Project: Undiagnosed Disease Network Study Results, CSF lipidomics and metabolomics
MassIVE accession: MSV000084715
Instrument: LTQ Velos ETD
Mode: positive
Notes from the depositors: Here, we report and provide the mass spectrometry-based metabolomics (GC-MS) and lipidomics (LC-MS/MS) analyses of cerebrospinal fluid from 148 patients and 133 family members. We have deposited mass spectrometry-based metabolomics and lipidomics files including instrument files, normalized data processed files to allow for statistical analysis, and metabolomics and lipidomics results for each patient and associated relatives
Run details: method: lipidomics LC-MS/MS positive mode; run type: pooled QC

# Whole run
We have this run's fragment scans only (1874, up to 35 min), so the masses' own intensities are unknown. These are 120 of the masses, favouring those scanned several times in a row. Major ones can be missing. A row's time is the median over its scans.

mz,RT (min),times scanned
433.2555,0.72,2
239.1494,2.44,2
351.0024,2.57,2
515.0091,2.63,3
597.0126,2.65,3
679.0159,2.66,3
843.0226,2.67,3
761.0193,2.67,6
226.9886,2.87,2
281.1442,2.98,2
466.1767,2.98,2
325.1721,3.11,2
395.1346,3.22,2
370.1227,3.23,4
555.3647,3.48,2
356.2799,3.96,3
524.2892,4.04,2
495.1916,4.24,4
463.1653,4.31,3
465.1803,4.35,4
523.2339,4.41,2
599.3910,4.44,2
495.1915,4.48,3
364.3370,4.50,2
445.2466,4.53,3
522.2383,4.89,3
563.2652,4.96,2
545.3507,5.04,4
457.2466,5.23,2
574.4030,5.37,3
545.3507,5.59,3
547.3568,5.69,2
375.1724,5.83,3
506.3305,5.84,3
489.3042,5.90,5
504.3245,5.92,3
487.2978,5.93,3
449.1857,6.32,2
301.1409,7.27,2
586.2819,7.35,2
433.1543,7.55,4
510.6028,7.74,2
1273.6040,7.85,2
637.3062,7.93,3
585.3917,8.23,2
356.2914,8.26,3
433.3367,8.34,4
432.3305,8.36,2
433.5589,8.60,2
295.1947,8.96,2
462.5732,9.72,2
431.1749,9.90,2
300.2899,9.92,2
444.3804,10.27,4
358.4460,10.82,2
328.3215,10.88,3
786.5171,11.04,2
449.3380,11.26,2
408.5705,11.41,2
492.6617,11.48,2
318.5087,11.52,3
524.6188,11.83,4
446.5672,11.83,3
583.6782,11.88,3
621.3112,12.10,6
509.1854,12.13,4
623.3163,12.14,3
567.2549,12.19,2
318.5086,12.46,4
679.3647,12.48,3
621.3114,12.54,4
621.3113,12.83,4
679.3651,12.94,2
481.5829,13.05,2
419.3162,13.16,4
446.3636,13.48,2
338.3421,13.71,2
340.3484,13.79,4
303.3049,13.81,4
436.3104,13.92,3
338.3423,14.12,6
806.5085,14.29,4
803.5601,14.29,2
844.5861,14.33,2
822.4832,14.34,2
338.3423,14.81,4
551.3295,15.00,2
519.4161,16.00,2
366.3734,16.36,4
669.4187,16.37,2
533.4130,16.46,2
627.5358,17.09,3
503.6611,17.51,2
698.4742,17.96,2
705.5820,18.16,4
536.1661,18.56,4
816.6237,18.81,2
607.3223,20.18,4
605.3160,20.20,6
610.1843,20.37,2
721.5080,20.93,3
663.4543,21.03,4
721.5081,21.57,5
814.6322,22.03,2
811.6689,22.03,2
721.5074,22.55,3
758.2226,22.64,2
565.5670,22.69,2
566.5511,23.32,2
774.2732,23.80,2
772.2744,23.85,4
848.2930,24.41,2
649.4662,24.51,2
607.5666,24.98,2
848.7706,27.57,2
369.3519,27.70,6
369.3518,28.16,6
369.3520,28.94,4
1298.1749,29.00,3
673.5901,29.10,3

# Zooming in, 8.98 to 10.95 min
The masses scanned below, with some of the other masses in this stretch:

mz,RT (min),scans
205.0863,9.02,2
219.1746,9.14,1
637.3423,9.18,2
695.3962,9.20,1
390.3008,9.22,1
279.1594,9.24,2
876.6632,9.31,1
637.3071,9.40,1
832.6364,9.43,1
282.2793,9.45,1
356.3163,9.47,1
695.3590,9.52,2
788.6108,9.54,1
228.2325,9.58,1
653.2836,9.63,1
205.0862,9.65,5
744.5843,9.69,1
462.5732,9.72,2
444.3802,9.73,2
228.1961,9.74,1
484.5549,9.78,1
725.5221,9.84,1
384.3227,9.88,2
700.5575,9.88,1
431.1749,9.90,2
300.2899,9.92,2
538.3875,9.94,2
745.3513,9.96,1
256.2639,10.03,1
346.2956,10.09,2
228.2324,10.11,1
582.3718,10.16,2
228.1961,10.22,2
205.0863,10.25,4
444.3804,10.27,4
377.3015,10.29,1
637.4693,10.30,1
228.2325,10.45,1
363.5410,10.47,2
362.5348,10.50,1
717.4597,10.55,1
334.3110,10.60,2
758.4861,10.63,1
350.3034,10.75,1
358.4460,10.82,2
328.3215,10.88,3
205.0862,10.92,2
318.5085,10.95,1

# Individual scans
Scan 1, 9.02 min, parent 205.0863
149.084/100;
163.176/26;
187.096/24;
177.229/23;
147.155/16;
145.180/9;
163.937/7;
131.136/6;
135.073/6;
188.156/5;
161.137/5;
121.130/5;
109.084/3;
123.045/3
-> Ion formula probably C12H13O3+. A better scan would help confirm this. Some main peaks are unassigned, so the spectrum may be mixed.

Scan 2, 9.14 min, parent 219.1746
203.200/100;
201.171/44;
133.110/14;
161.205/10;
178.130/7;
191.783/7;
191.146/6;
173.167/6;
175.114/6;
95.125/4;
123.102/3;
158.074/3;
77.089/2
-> Ion formula probably C15H23O+. A better scan would help confirm this.

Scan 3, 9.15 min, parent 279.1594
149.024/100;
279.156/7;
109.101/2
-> [M+H]+ of C16H22O4; a weak lead is Dibutyl phthalate, CCCCOC(=O)c1ccccc1C(=O)OCCCC or something close to it. (p = 0.52). Likely class: Benzene and substituted derivatives.
Fragment ions:
  149.024 C8H5O3+

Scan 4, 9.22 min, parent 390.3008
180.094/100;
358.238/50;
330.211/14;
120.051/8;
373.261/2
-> Ion formula probably C24H40NO3+. A better scan would help confirm this. (p = 0.69).
Fragment ions:
  180.094 C14H12+•

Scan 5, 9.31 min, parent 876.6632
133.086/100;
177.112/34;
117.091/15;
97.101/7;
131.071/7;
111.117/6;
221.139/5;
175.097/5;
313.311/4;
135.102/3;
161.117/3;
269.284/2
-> Likely formula C44H90O15 ([M+NH4]+, ion C44H94NO15+). (p = 0.84). Likely class: Organooxygen compounds.
Possible structures for C44H90O15 [M+NH4]+ (probability):
  CCCCCCCCCCCCCCCCOCCOCCOCCOCCOCCOCCOCCOCCOCCOCCOCCOCCOCCOCCO: 0.48
  none of these: 0.52
Fragment ions:
  221.139 C10H21O5+
  177.112 C8H17O4+
  175.097 C8H15O4+
  133.086 C6H13O3+
  131.071 C6H11O3+
  117.091 C6H13O2+
  111.117 C8H15+
  97.101 C7H13+

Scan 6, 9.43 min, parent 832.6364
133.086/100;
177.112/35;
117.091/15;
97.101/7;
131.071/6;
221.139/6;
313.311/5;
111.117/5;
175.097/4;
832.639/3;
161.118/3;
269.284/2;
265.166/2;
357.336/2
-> [M+NH4]+ of C42H86O14; a weak lead is CCCCCCCCCCCCCCCCOCCOCCOCCOCCOCCOCCOCCOCCOCCOCCOCCOCCOCCO or something close to it. (p = 0.56). Likely class: Organooxygen compounds.
Fragment ions:
  832.639 C42H90NO14+ (precursor)
  313.311 C20H41O2+
  221.139 C10H21O5+
  177.112 C8H17O4+
  175.097 C8H15O4+
  133.086 C6H13O3+
  131.071 C6H11O3+
  117.091 C6H13O2+
  111.117 C8H15+
  97.101 C7H13+

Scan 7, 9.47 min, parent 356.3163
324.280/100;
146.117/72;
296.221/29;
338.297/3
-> Ion formula C21H42NO3+; adduct and structure open. A better scan would help confirm this. Some main peaks are unassigned, so the spectrum may be mixed.

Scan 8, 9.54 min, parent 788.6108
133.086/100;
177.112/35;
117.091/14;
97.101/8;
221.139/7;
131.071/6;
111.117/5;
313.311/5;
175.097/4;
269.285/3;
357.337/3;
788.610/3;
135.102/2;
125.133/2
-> [M+NH4]+ of C40H82O13; a weak lead is CCCCCCCCCCCCCCCCOCCOCCOCCOCCOCCOCCOCCOCCOCCOCCOCCOCCO or something close to it. (p = 0.58). Likely class: Organooxygen compounds.
Fragment ions:
  788.610 C40H86NO13+ (precursor)
  313.311 C20H41O2+
  221.139 C10H21O5+
  177.112 C8H17O4+
  175.097 C8H15O4+
  133.086 C6H13O3+
  131.071 C6H11O3+
  117.091 C6H13O2+
  111.117 C8H15+
  97.101 C7H13+

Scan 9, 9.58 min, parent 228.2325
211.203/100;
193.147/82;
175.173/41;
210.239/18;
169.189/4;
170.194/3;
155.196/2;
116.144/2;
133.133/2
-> Ion formula C14H30NO+; adduct and structure open. A better scan would help confirm this.

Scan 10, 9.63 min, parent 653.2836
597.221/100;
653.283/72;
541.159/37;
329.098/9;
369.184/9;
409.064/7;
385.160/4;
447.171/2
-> Mass differences fit C4H8 to 597.221. Ranked ion formulas (unconfirmed): C36H40F3N2O6+ 0.89; C36H42N2NaO8+ 0.10. The first would be C36H39F3N2O6 as [M+H]+. If C36H40F3N2O6+: assigned product ions: 597.221 C32H32F3N2O6+, 541.159 C28H24F3N2O6+, 385.160 C26H22FO2+, 329.098 C22H14FO2+.

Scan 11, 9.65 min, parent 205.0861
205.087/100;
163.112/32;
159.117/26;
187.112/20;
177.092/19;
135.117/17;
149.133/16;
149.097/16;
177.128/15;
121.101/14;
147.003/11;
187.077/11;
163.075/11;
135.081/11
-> Ion formula probably C12H13O3+. A better scan would help confirm this.

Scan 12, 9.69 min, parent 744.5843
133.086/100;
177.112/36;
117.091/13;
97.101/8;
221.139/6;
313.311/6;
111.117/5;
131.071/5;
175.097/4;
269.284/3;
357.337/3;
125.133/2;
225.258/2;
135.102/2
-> [M+NH4]+ of C38H78O12; a weak lead is CCCCCCCCCCCCCCCCOCCOCCOCCOCCOCCOCCOCCOCCOCCOCCOCCO or something close to it. (p = 0.62). Likely class: Organooxygen compounds.
Fragment ions:
  313.311 C20H41O2+
  221.139 C10H21O5+
  177.112 C8H17O4+
  133.086 C6H13O3+
  131.071 C6H11O3+
  117.091 C6H13O2+
  111.117 C8H15+
  97.101 C7H13+

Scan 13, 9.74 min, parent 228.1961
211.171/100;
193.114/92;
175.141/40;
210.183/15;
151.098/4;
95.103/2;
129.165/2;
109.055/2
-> Ion formula C13H26NO2+; adduct and structure open. A better scan would help confirm this. Some main peaks are unassigned, so the spectrum may be mixed.

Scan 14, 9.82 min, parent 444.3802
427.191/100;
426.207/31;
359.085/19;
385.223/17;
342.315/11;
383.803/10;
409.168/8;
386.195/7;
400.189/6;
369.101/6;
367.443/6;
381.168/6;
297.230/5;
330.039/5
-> Ion formula probably C24H50N3O4+. A better scan would help confirm this. Some main peaks are unassigned, so the spectrum may be mixed.

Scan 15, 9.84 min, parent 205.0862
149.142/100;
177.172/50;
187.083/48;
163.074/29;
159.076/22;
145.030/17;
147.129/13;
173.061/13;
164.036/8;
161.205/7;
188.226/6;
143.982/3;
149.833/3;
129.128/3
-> Ion formula probably C12H13O3+. A better scan would help confirm this. Some main peaks are unassigned, so the spectrum may be mixed.

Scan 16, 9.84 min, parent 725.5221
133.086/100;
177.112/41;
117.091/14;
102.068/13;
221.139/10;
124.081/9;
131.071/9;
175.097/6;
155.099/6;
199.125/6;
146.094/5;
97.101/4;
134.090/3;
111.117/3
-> By mass alone: 133.086 C6H13O3+, 131.071 C6H11O3+, 117.091 C6H13O2+.

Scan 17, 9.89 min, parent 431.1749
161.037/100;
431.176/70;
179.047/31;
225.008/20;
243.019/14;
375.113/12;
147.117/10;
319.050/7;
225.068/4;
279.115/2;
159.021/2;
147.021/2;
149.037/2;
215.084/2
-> Ion formula probably C20H33O6P2+. (p = 0.52).
Possible structures for C20H32O6P2 [M+H]+ (probability):
  COP1OCC2(CO1)COP(Oc1ccc(C(C)(C)C)cc1C(C)(C)C)OC2 (in silico): 0.18
  none of these: 0.82
Fragment ions:
  431.176 C20H33O6P2+ (precursor)
  375.113 C16H25O6P2+ loss of C4H8
  319.050 C12H17O6P2+
  243.019 C6H13O6P2+
  225.008 C6H11O5P2+
  161.037 C6H10O3P+
  147.117 C11H15+

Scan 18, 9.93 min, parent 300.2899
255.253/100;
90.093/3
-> Ion formula probably C18H38NO2+.

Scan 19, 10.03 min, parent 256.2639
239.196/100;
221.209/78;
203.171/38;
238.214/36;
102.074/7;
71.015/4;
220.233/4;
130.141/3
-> Ion formula probably C16H34NO+. A better scan would help confirm this.

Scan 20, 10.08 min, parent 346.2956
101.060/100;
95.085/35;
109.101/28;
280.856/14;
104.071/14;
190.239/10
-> Ion formula probably C19H40NO4+. (p = 0.65). Likely class: Fatty Acyls.
Fragment ions:
  109.101 C8H13+
  104.071 C4H10NO2+
  101.060 C5H9O2+
  95.085 C7H11+

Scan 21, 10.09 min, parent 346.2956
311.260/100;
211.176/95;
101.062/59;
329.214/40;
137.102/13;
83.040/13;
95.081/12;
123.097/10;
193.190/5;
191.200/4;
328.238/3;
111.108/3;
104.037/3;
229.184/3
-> Ion formula probably C19H40NO4+. A better scan would help confirm this.

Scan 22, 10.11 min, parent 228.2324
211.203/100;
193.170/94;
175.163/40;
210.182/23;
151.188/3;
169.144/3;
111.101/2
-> Ion formula probably C14H30NO+. A better scan would help confirm this. Some main peaks are unassigned, so the spectrum may be mixed.

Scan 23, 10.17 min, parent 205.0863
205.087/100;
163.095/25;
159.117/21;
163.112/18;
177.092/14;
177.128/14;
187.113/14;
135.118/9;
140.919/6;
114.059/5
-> Ion formula probably C12H13O3+. A better scan would help confirm this.

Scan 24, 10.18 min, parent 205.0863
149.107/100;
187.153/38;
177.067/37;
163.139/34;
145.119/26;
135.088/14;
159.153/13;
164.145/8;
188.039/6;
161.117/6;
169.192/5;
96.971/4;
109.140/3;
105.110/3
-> Ion formula probably C12H13O3+. A better scan would help confirm this. Some main peaks are unassigned, so the spectrum may be mixed.

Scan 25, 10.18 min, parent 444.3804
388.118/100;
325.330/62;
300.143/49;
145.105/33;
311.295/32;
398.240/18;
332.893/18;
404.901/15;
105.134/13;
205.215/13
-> Reads as siloxane background ion. A better scan would help confirm this. (p = 0.93)

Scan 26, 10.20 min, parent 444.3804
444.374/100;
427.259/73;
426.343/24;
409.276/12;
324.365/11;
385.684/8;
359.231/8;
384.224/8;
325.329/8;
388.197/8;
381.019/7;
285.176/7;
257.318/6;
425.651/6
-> Reads as siloxane background ion. A better scan would help confirm this. (p = 0.93)

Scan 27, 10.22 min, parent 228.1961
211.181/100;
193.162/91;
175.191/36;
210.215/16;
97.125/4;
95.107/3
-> Ion formula C13H26NO2+; adduct and structure open. A better scan would help confirm this.

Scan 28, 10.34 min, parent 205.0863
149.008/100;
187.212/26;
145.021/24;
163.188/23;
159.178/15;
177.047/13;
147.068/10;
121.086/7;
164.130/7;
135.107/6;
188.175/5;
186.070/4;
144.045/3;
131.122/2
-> Ion formula probably C12H13O3+. A better scan would help confirm this. Some main peaks are unassigned, so the spectrum may be mixed.

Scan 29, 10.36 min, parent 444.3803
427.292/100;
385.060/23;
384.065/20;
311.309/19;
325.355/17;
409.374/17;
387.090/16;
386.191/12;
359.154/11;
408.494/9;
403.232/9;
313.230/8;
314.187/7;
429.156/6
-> Reads as siloxane background ion. A better scan would help confirm this. (p = 0.93)

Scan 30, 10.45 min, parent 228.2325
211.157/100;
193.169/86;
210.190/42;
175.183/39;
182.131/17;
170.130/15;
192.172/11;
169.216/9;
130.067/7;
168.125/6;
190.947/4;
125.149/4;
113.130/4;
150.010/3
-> Ion formula probably C14H30NO+. A better scan would help confirm this. Some main peaks are unassigned, so the spectrum may be mixed.

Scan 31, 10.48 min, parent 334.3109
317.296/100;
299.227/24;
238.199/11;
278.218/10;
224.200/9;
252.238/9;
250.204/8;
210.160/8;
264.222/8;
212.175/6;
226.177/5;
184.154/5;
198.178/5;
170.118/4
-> Ion formula probably C22H40NO+. A better scan would help confirm this. Some main peaks are unassigned, so the spectrum may be mixed.

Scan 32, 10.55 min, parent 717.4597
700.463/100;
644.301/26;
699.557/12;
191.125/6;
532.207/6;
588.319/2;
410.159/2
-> Ion formula probably C42H61N4O6+. A better scan would help confirm this. Some main peaks are unassigned, so the spectrum may be mixed.

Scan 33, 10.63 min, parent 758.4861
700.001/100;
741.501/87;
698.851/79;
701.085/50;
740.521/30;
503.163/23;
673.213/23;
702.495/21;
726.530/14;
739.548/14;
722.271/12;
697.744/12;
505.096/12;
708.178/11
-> Ion formula probably C44H64N5O6+. Another ion of the same compound would help confirm this.

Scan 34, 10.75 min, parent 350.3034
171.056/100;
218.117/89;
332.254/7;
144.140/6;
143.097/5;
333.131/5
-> Ion formula C20H41NNaO2+; adduct and structure open. Another ion of the same compound would help confirm this.

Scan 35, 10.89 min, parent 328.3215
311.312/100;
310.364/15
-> Ion formula probably C20H42NO2+. Some main peaks are unassigned, so the spectrum may be mixed.

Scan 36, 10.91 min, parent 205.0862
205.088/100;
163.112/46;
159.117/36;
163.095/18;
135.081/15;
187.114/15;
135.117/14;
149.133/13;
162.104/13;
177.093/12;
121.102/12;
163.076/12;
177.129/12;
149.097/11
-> Ion formula probably C12H13O3+. A better scan would help confirm this.

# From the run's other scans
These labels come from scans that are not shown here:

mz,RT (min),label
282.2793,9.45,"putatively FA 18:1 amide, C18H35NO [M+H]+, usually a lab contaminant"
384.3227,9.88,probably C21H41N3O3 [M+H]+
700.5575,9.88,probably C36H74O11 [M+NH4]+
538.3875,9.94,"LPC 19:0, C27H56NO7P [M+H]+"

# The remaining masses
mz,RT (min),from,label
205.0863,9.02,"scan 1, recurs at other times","tentatively C12H13O3+ (the spectrum may be mixed) (perhaps background, or a peak's tail)"
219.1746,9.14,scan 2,tentatively C15H23O+
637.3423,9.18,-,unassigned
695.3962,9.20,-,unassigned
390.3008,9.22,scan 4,tentatively C24H40NO3+
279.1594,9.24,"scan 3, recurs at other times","tentatively Dibutyl phthalate or an isomer, C16H22O4 [M+H]+, usually a lab contaminant (perhaps background, or a peak's tail)"
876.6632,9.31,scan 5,probably C44H90O15 [M+NH4]+
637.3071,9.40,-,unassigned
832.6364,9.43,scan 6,"tentatively CCCCCCCCCCCCCCCCOCCOCCOCCOCCOCCOCCOCCOCCOCCOCCOCCOCCOCCO or an isomer, C42H86O14 [M+NH4]+, usually a lab contaminant"
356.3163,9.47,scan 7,probably C21H42NO3+ (the spectrum may be mixed)
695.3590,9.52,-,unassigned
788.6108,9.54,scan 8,"tentatively CCCCCCCCCCCCCCCCOCCOCCOCCOCCOCCOCCOCCOCCOCCOCCOCCOCCO or an isomer, C40H82O13 [M+NH4]+, usually a lab contaminant"
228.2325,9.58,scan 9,probably C14H30NO+
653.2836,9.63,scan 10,unassigned
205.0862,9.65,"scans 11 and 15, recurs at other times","tentatively C12H13O3+ (perhaps background, or a peak's tail)"
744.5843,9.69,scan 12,"tentatively CCCCCCCCCCCCCCCCOCCOCCOCCOCCOCCOCCOCCOCCOCCOCCOCCO or an isomer, C38H78O12 [M+NH4]+, usually a lab contaminant"
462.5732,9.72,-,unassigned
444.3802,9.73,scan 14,tentatively C24H50N3O4+ (the spectrum may be mixed)
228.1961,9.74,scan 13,probably C13H26NO2+ (the spectrum may be mixed)
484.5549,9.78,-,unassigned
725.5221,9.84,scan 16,unassigned
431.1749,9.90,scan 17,tentatively C20H33O6P2+
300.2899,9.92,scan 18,tentatively C18H38NO2+
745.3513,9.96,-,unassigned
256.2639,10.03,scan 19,tentatively C16H34NO+
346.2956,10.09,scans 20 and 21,tentatively C19H40NO4+
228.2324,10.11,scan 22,tentatively C14H30NO+ (the spectrum may be mixed)
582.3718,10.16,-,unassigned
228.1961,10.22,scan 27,probably C13H26NO2+
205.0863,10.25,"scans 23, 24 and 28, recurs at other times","tentatively C12H13O3+ (perhaps background, or a peak's tail)"
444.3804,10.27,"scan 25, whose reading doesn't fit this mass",unassigned
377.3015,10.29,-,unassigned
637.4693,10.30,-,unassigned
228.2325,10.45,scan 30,tentatively C14H30NO+ (the spectrum may be mixed)
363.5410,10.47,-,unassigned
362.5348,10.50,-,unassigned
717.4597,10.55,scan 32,tentatively C42H61N4O6+ (the spectrum may be mixed)
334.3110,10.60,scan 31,tentatively C22H40NO+ (the spectrum may be mixed)
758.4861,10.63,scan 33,tentatively C44H64N5O6+
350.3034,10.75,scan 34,probably C20H41NNaO2+
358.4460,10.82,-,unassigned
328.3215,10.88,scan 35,tentatively C20H42NO2+ (the spectrum may be mixed)
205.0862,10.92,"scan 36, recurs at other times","tentatively C12H13O3+ (perhaps background, or a peak's tail)"
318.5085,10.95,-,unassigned